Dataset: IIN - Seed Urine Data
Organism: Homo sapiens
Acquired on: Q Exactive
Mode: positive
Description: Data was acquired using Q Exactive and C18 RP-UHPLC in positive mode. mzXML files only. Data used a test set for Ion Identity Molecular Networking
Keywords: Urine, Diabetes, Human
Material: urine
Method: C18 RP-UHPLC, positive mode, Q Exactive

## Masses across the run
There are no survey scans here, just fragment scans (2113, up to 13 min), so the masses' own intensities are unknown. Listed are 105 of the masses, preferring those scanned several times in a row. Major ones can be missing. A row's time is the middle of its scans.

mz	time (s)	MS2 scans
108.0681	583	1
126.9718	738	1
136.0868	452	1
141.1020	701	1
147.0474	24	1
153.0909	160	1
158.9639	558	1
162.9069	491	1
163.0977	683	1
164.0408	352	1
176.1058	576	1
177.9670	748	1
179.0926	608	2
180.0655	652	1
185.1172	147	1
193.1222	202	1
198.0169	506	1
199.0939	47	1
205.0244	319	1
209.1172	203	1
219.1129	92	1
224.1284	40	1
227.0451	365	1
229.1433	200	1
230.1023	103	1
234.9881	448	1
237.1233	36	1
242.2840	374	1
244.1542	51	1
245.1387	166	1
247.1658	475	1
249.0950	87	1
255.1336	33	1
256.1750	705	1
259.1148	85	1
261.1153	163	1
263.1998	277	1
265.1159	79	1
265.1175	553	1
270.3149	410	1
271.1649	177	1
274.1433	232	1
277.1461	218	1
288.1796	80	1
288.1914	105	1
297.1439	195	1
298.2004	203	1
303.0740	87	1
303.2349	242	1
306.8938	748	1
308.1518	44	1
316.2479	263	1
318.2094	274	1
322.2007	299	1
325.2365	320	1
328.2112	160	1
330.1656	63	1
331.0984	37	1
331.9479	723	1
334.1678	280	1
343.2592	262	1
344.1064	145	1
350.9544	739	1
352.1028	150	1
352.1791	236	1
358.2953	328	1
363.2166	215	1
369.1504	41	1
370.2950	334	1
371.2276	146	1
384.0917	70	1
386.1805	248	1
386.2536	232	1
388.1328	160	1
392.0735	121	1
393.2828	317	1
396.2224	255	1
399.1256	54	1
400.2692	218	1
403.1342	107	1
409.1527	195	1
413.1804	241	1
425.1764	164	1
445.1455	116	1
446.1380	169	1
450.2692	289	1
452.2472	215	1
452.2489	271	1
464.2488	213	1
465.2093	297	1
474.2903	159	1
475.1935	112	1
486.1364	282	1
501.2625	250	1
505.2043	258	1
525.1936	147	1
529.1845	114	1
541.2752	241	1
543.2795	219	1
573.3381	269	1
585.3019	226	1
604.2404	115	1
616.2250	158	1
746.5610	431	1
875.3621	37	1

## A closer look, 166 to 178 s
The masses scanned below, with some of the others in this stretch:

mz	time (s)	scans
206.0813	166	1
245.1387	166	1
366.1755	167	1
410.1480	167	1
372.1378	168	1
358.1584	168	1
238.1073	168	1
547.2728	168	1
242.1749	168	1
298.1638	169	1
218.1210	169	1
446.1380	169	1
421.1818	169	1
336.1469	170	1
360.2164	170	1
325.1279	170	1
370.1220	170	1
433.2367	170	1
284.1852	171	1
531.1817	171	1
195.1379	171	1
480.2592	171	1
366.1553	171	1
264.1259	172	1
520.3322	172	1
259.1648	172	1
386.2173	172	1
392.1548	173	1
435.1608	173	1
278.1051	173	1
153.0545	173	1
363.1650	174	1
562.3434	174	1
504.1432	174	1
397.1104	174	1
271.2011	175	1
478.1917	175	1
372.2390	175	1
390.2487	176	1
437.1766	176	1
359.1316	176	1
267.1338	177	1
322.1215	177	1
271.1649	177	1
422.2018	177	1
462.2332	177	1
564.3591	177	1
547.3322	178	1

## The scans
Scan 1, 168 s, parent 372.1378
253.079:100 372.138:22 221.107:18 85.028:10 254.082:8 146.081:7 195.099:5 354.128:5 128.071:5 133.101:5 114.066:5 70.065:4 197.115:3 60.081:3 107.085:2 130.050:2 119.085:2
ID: Likely formula C19H21N3O3S ([M+H]+, ion C19H22N3O3S+). Confidence 0.83.
Annotated peaks: 70.065 C4H8N+; 85.028 C4H5O2+; 114.066 C4H8N3O+; 128.071 C6H10NO2+; 133.101 C10H13+; 146.081 C6H12NO3+; 221.107 C15H13N2+; 253.079 C15H13N2S+; 354.128 C19H20N3O2S+ (H2O lost); 372.138 precursor

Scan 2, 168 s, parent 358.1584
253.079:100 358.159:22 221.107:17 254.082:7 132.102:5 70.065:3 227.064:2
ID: Likely formula C19H23N3O2S ([M+H]+, ion C19H24N3O2S+). Confidence 0.80.
Annotated peaks: 132.102 C6H14NO2+; 221.107 C15H13N2+; 253.079 C15H13N2S+; 358.159 precursor
Structure candidates for C19H23N3O2S [M+H]+, most likely first: OCCN(CCO)CCN=C1Nc2ccccc2Sc2ccccc21 (in silico): 0.17; OCCOCCNCCN=C1Nc2ccccc2Sc2ccccc21 (in silico): 0.05; other: 0.78

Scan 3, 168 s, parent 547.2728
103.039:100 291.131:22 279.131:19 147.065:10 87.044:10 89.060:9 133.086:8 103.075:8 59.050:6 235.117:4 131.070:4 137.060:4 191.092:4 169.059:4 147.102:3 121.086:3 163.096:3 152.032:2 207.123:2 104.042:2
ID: Fragments with one fitting formula: 133.086 C6H13O3+, 103.075 C5H11O2+, 103.039 C4H7O3+, 89.060 C4H9O2+, 87.044 C4H7O2+, 59.050 C3H7O+.

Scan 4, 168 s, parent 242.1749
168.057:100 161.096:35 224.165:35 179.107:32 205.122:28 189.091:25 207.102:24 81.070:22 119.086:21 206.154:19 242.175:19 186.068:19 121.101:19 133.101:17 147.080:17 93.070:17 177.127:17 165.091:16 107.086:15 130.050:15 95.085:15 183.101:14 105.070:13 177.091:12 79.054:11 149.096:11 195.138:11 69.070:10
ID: Best ion formula, uncertain: C13H24NO3+. Confidence 0.79.
Annotated peaks: 69.070 C5H9+; 79.054 C6H7+; 81.070 C6H9+; 93.070 C7H9+; 95.085 C7H11+; 105.070 C8H9+; 107.086 C8H11+; 119.086 C9H11+; 121.101 C9H13+; 133.101 C10H13+; 147.080 C10H11O+; 149.096 C10H13O+; 161.096 C11H13O+; 165.091 C10H13O2+; 177.127 C12H17O+; 179.107 C11H15O2+; 183.101 C10H15O3+ (C3H9N lost); 195.138 C12H19O2+ (CH5NO lost); 206.154 C13H20NO+ (2 H2O lost); 224.165 C13H22NO2+ (H2O lost); 242.175 precursor

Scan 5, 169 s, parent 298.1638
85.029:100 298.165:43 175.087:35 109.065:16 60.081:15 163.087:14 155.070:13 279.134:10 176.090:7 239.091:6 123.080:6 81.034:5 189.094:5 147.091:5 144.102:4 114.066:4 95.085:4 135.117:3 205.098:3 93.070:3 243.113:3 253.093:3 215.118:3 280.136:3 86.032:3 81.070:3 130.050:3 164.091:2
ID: Best ion formula, uncertain: C15H24NO5+. This ion alone may not settle the call. Confidence 0.78.
Annotated peaks: 60.081 C3H10N+; 81.034 C5H5O+; 85.029 C4H5O2+; 109.065 C7H9O+; 123.080 C8H11O+; 144.102 C7H14NO2+; 155.070 C8H11O3+; 239.091 C12H15O5+ (C3H9N lost); 298.165 precursor

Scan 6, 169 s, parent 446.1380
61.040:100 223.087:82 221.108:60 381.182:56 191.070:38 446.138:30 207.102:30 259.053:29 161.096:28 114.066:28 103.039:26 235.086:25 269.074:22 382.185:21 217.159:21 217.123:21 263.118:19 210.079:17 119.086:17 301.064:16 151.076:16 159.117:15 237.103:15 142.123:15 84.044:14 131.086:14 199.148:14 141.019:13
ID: Formula candidates: C21H24N3O6S+ 0.71; C24H21ClN5O2+ 0.17. Top candidate: [M+H]+ of C21H23N3O6S. If C21H24N3O6S+: peaks explained: 301.064 C15H13N2O3S+, 269.074 C15H13N2OS+, 263.118 C17H15N2O+, 259.053 C13H11N2O2S+, 237.103 C15H13N2O+, 235.086 C15H11N2O+, 223.087 C14H11N2O+, 221.108 C15H13N2+, 217.159 C15H21O+, 207.102 C12H15O3+, 199.148 C15H19+, 191.070 C11H11O3+, 161.096 C11H13O+, 159.117 C12H15+, 151.076 C9H11O2+, 142.123 C8H16NO+, 141.019 C6H5O4+, 131.086 C10H11+, 119.086 C9H11+, 114.066 C4H8N3O+, 103.039 C4H7O3+, 84.044 C4H6NO+.

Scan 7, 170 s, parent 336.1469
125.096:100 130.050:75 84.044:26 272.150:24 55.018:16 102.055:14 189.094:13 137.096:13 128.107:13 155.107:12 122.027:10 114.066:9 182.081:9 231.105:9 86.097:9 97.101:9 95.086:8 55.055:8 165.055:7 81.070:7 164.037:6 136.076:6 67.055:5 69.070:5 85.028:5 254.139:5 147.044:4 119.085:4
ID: Formula candidates: C14H26NO6S+ 0.84. Top candidate: [M+H]+ of C14H25NO6S. If C14H26NO6S+: assigned ions: 272.150 C13H22NO5+, 254.139 C13H20NO4+, 231.105 C11H19O3S+, 189.094 C9H17O2S+, 182.081 C9H12NO3+, 165.055 C9H9O3+, 164.037 C5H10NO3S+, 155.107 C9H15O2+, 147.044 C9H7O2+, 137.096 C9H13O+, 136.076 C8H10NO+, 130.050 C5H8NO3+, 128.107 C7H14NO+, 125.096 C8H13O+, 122.027 C3H8NO2S+, 119.085 C9H11+, 102.055 C4H8NO2+, 97.101 C7H13+, 95.086 C7H11+, 86.097 C5H12N+, 85.028 C4H5O2+, 84.044 C4H6NO+, 81.070 C6H9+, 69.070 C5H9+, 67.055 C5H7+, 55.055 C4H7+, 55.018 C3H3O+.

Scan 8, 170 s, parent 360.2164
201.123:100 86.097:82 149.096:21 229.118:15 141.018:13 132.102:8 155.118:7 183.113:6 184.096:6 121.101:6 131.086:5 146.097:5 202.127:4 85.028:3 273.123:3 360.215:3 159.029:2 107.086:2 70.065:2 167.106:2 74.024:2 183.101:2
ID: Fragments with one fitting formula: 155.118 C8H15N2O+, 149.096 C10H13O+, 132.102 C6H14NO2+, 131.086 C10H11+, 121.101 C9H13+, 86.097 C5H12N+. Often a marker: 86.097 (leucine or isoleucine immonium); isomers are possible.

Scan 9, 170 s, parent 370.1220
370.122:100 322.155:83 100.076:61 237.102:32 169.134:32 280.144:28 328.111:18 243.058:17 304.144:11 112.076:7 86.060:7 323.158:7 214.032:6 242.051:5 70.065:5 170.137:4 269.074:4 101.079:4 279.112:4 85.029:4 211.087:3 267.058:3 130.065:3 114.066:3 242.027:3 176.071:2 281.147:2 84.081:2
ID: Formula candidates: C19H20N3O3S+ 0.77. Top candidate: [M+H]+ of C19H19N3O3S. If C19H20N3O3S+: assigned ions: 328.111 C17H18N3O2S+, 322.155 C19H20N3O2+, 304.144 C19H18N3O+, 280.144 C17H18N3O+, 279.112 C17H15N2O2+, 269.074 C15H13N2OS+, 243.058 C13H11N2OS+, 237.102 C15H13N2O+, 214.032 C12H8NOS+, 211.087 C13H11N2O+, 112.076 C6H10NO+, 100.076 C5H10NO+, 86.060 C4H8NO+, 85.029 C4H5O2+, 70.065 C4H8N+. Neutral losses: C2H2O to 328.111.

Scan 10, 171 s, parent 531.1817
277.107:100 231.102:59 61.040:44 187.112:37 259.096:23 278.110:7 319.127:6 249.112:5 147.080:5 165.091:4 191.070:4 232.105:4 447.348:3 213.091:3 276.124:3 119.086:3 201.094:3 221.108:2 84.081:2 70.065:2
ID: Formula candidates: C22H31N2O13+ 0.51. Top candidate: [M+H]+ of C22H30N2O13. If C22H31N2O13+: peaks explained: 277.107 C15H17O5+, 259.096 C15H15O4+, 249.112 C14H17O4+, 231.102 C14H15O3+, 191.070 C11H11O3+, 187.112 C13H15O+, 165.091 C10H13O2+, 147.080 C10H11O+.

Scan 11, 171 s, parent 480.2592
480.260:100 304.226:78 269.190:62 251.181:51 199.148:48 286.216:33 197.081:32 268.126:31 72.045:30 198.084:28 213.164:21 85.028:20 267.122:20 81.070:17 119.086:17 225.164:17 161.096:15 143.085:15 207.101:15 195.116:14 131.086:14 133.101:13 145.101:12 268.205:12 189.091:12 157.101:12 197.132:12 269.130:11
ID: Likely formula C25H37NO8 ([M+H]+, ion C25H38NO8+). Confidence 0.84.
Annotated peaks: 72.045 C3H6NO+; 81.070 C6H9+; 85.028 C4H5O2+; 119.086 C9H11+; 131.086 C10H11+; 133.101 C10H13+; 143.085 C11H11+; 145.101 C11H13+; 157.101 C12H13+; 161.096 C11H13O+; 189.091 C12H13O2+; 195.116 C15H15+; 197.081 C10H13O4+; 197.132 C15H17+; 199.148 C15H19+; 207.101 C12H15O3+; 213.164 C16H21+; 225.164 C17H21+; 267.122 C14H19O5+; 268.205 C19H26N+; 269.190 C19H25O+; 286.216 C19H28NO+; 304.226 C19H30NO2+; 480.260 precursor

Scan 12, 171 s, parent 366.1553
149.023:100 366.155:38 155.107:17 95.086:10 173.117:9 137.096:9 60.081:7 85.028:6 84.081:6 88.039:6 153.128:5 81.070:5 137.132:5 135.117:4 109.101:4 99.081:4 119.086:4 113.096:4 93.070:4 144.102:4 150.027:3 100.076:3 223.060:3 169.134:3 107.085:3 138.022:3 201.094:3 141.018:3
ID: Best ion formula, uncertain: C18H24NO7+. This ion alone may not settle the call. Confidence 0.57.
Annotated peaks: 60.081 C3H10N+; 81.070 C6H9+; 84.081 C5H10N+; 85.028 C4H5O2+; 88.039 C3H6NO2+; 95.086 C7H11+; 109.101 C8H13+; 135.117 C10H15+; 137.096 C9H13O+; 137.132 C10H17+; 149.023 C8H5O3+; 153.128 C10H17O+; 155.107 C9H15O2+; 173.117 C9H17O3+; 366.155 precursor

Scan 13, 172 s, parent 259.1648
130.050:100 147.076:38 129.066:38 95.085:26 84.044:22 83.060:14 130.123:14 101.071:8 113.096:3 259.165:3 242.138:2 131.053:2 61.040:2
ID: [M+H]+ of C12H22N2O4; a weak lead is 4-methylhexanoylglutamine, CCC(C)CCC(=O)NC(CCC(N)=O)C(=O)O or something close to it. Confidence 0.53. Class: Carboxylic acids and derivatives.
Annotated peaks: 83.060 C4H7N2+; 84.044 C4H6NO+; 95.085 C7H11+; 101.071 C4H9N2O+; 129.066 C5H9N2O2+; 130.050 C5H8NO3+; 130.123 C7H16NO+; 147.076 C5H11N2O3+; 259.165 precursor

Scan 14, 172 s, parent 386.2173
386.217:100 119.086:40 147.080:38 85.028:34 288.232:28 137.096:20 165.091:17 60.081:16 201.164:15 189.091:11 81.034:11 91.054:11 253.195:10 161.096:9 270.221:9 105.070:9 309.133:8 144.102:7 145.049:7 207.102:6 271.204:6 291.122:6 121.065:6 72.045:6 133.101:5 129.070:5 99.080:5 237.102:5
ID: Likely formula C19H31NO7 ([M+H]+, ion C19H32NO7+). Confidence 0.88. Class: Fatty Acyls.
Annotated peaks: 60.081 C3H10N+; 72.045 C3H6NO+; 81.034 C5H5O+; 85.028 C4H5O2+; 91.054 C7H7+; 99.080 C6H11O+; 105.070 C8H9+; 119.086 C9H11+; 121.065 C8H9O+; 129.070 C10H9+; 133.101 C10H13+; 137.096 C9H13O+; 144.102 C7H14NO2+; 145.049 C6H9O4+; 147.080 C10H11O+; 161.096 C11H13O+; 165.091 C10H13O2+; 189.091 C12H13O2+; 201.164 C15H21+; 207.102 C12H15O3+; 291.122 C16H19O5+; 309.133 C16H21O6+; 386.217 precursor

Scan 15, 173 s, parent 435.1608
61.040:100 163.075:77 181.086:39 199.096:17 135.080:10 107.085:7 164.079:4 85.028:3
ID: Formula candidates: C17H27N2O11+ 0.81. Top candidate: [M+H]+ of C17H26N2O11. If C17H27N2O11+: fragments: 199.096 C10H15O4+, 181.086 C10H13O3+, 163.075 C10H11O2+, 135.080 C9H11O+, 107.085 C8H11+.

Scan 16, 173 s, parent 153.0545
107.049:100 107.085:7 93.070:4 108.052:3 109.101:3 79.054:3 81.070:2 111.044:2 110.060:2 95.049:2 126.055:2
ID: Likely formula C8H8O3 ([M+H]+, ion C8H9O3+). Confidence 0.81.
Annotated peaks: 107.049 C7H7O+ (CH2O2 lost)
Structure candidates for C8H8O3 [M+H]+, most likely first: 4-hydroxyphenylacetic acid, O=C(O)Cc1ccc(O)cc1: 0.23; 3-Hydroxyphenylacetic acid, O=C(O)Cc1cccc(O)c1: 0.07; 2,4'-dihydroxyacetophenone, O=C(CO)c1ccc(O)cc1: 0.04; other: 0.66

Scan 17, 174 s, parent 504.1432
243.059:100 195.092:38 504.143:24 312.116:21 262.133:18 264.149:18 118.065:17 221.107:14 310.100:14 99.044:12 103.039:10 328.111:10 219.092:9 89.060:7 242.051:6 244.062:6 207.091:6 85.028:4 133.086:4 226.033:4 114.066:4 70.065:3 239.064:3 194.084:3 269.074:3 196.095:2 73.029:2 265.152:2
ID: Formula candidates: C23H26N3O8S+ 0.27. Fragments with one fitting formula: 118.065 C8H8N+, 103.039 C4H7O3+, 99.044 C5H7O2+, 89.060 C4H9O2+.

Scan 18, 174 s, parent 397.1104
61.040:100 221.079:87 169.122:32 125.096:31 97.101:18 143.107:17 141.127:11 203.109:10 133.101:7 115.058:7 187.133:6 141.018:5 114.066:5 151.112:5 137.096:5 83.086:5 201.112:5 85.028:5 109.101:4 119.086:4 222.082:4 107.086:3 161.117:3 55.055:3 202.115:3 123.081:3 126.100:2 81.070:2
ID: Likely formula C16H22O10 ([M+Na]+, ion C16H22NaO10+). Confidence 0.83.
Annotated peaks: 83.086 C6H11+; 85.028 C4H5O2+; 97.101 C7H13+; 125.096 C8H13O+; 133.101 C10H13+; 137.096 C9H13O+; 141.018 C6H5O4+; 141.127 C9H17O+; 143.107 C8H15O2+; 151.112 C10H15O+; 169.122 C10H17O2+; 187.133 C10H19O3+; 201.112 C10H17O4+; 221.079 C10H14NaO4+

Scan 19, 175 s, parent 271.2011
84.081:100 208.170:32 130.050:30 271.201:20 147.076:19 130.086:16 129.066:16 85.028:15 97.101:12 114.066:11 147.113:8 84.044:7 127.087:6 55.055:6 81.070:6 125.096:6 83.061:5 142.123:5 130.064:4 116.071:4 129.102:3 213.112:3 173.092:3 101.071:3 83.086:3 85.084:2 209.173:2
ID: Best ion formula, uncertain: C14H27N2O3+. Confidence 0.51.
Annotated peaks: 55.055 C4H7+; 81.070 C6H9+; 83.061 C4H7N2+; 84.044 C4H6NO+; 84.081 C5H10N+; 85.028 C4H5O2+; 97.101 C7H13+; 125.096 C8H13O+; 127.087 C6H11N2O+; 129.066 C5H9N2O2+; 130.050 C5H8NO3+; 130.064 C9H8N+; 130.086 C6H12NO2+; 142.123 C8H16NO+; 147.076 C5H11N2O3+; 147.113 C6H15N2O2+; 208.170 C13H22NO+ (CH5NO2 lost); 271.201 precursor

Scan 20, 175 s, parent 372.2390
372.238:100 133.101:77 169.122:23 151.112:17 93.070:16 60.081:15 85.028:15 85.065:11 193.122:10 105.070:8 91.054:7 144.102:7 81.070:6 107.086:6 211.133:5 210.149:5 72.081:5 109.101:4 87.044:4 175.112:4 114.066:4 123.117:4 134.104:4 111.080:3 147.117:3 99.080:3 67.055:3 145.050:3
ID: Likely formula C19H33NO6 ([M+H]+, ion C19H34NO6+). This scan alone may not settle the call. Confidence 0.72.
Annotated peaks: 60.081 C3H10N+; 67.055 C5H7+; 72.081 C4H10N+; 81.070 C6H9+; 85.028 C4H5O2+; 85.065 C5H9O+; 87.044 C4H7O2+; 91.054 C7H7+; 93.070 C7H9+; 99.080 C6H11O+; 105.070 C8H9+; 107.086 C8H11+; 109.101 C8H13+; 111.080 C7H11O+; 123.117 C9H15+; 133.101 C10H13+; 144.102 C7H14NO2+; 147.117 C11H15+; 151.112 C10H15O+; 169.122 C10H17O2+; 175.112 C12H15O+; 193.122 C12H17O2+; 210.149 C12H20NO2+; 211.133 C12H19O3+; 372.238 precursor

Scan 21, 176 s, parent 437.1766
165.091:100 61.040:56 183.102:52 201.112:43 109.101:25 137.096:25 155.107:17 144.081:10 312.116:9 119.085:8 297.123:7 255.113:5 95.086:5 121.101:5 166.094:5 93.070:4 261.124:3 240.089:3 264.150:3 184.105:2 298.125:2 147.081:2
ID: Formula candidates: C17H29N2O11+ 0.77. Top candidate: [M+H]+ of C17H28N2O11. If C17H29N2O11+: fragment formulas: 255.113 C15H15N2O2+, 201.112 C10H17O4+, 183.102 C10H15O3+, 165.091 C10H13O2+, 155.107 C9H15O2+, 144.081 C10H10N+, 137.096 C9H13O+, 121.101 C9H13+, 119.085 C9H11+, 109.101 C8H13+, 95.086 C7H11+.

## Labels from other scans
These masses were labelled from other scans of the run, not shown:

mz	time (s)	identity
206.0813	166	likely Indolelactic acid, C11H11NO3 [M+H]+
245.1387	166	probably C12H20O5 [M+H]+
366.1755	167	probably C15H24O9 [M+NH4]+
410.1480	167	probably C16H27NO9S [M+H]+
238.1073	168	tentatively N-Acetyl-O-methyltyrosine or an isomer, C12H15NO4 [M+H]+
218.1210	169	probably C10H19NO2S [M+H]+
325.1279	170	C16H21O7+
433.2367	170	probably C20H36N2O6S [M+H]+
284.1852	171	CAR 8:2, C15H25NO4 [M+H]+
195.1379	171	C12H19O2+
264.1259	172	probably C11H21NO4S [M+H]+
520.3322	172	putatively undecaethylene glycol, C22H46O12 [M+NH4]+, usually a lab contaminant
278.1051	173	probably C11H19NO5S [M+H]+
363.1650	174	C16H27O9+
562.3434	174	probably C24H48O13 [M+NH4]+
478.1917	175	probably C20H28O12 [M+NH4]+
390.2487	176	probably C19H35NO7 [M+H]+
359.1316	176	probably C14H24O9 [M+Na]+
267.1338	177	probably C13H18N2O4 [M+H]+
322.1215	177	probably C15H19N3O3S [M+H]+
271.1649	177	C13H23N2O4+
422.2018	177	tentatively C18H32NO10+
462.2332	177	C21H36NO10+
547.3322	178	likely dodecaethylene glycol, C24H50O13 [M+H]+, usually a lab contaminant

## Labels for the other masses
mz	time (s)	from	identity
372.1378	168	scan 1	probably C19H21N3O3S [M+H]+
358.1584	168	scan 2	probably C19H23N3O2S [M+H]+
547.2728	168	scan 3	unknown
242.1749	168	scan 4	tentatively C13H24NO3+
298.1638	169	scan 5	tentatively C15H24NO5+
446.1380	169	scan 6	unknown
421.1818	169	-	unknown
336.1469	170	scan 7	unknown
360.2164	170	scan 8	unknown
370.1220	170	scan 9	unknown
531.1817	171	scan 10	unknown
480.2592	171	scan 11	probably C25H37NO8 [M+H]+
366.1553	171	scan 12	tentatively C18H24NO7+
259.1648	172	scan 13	tentatively 4-methylhexanoylglutamine or an isomer, C12H22N2O4 [M+H]+
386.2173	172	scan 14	probably C19H31NO7 [M+H]+
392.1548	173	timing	probably [M+NH4]+ of the molecule that gives 397.1104 (C16H22O10)
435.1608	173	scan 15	unknown
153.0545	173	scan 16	probably C8H8O3 [M+H]+
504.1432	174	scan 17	unknown
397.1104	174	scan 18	probably C16H22O10 [M+Na]+
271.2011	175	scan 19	tentatively C14H27N2O3+
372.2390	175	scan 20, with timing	probably [M+H-H2O]+ of the molecule that gives 390.2487 (C19H35NO7)
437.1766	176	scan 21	unknown
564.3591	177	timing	probably [M+NH4]+ of the molecule that gives 547.3322 (likely dodecaethylene glycol), usually a lab contaminant

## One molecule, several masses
- At 174 s, 2 masses probably come from one molecule, C16H22O10: 397.1104 [M+Na]+ and 392.1548 [M+NH4]+.
- At 176 s, 2 masses probably come from one molecule, C19H35NO7: 390.2487 [M+H]+ and 372.2390 [M+H-H2O]+.
- At 178 s, 2 masses probably come from one molecule, likely dodecaethylene glycol (C24H50O13), usually a lab contaminant: 547.3322 [M+H]+ and 564.3591 [M+NH4]+.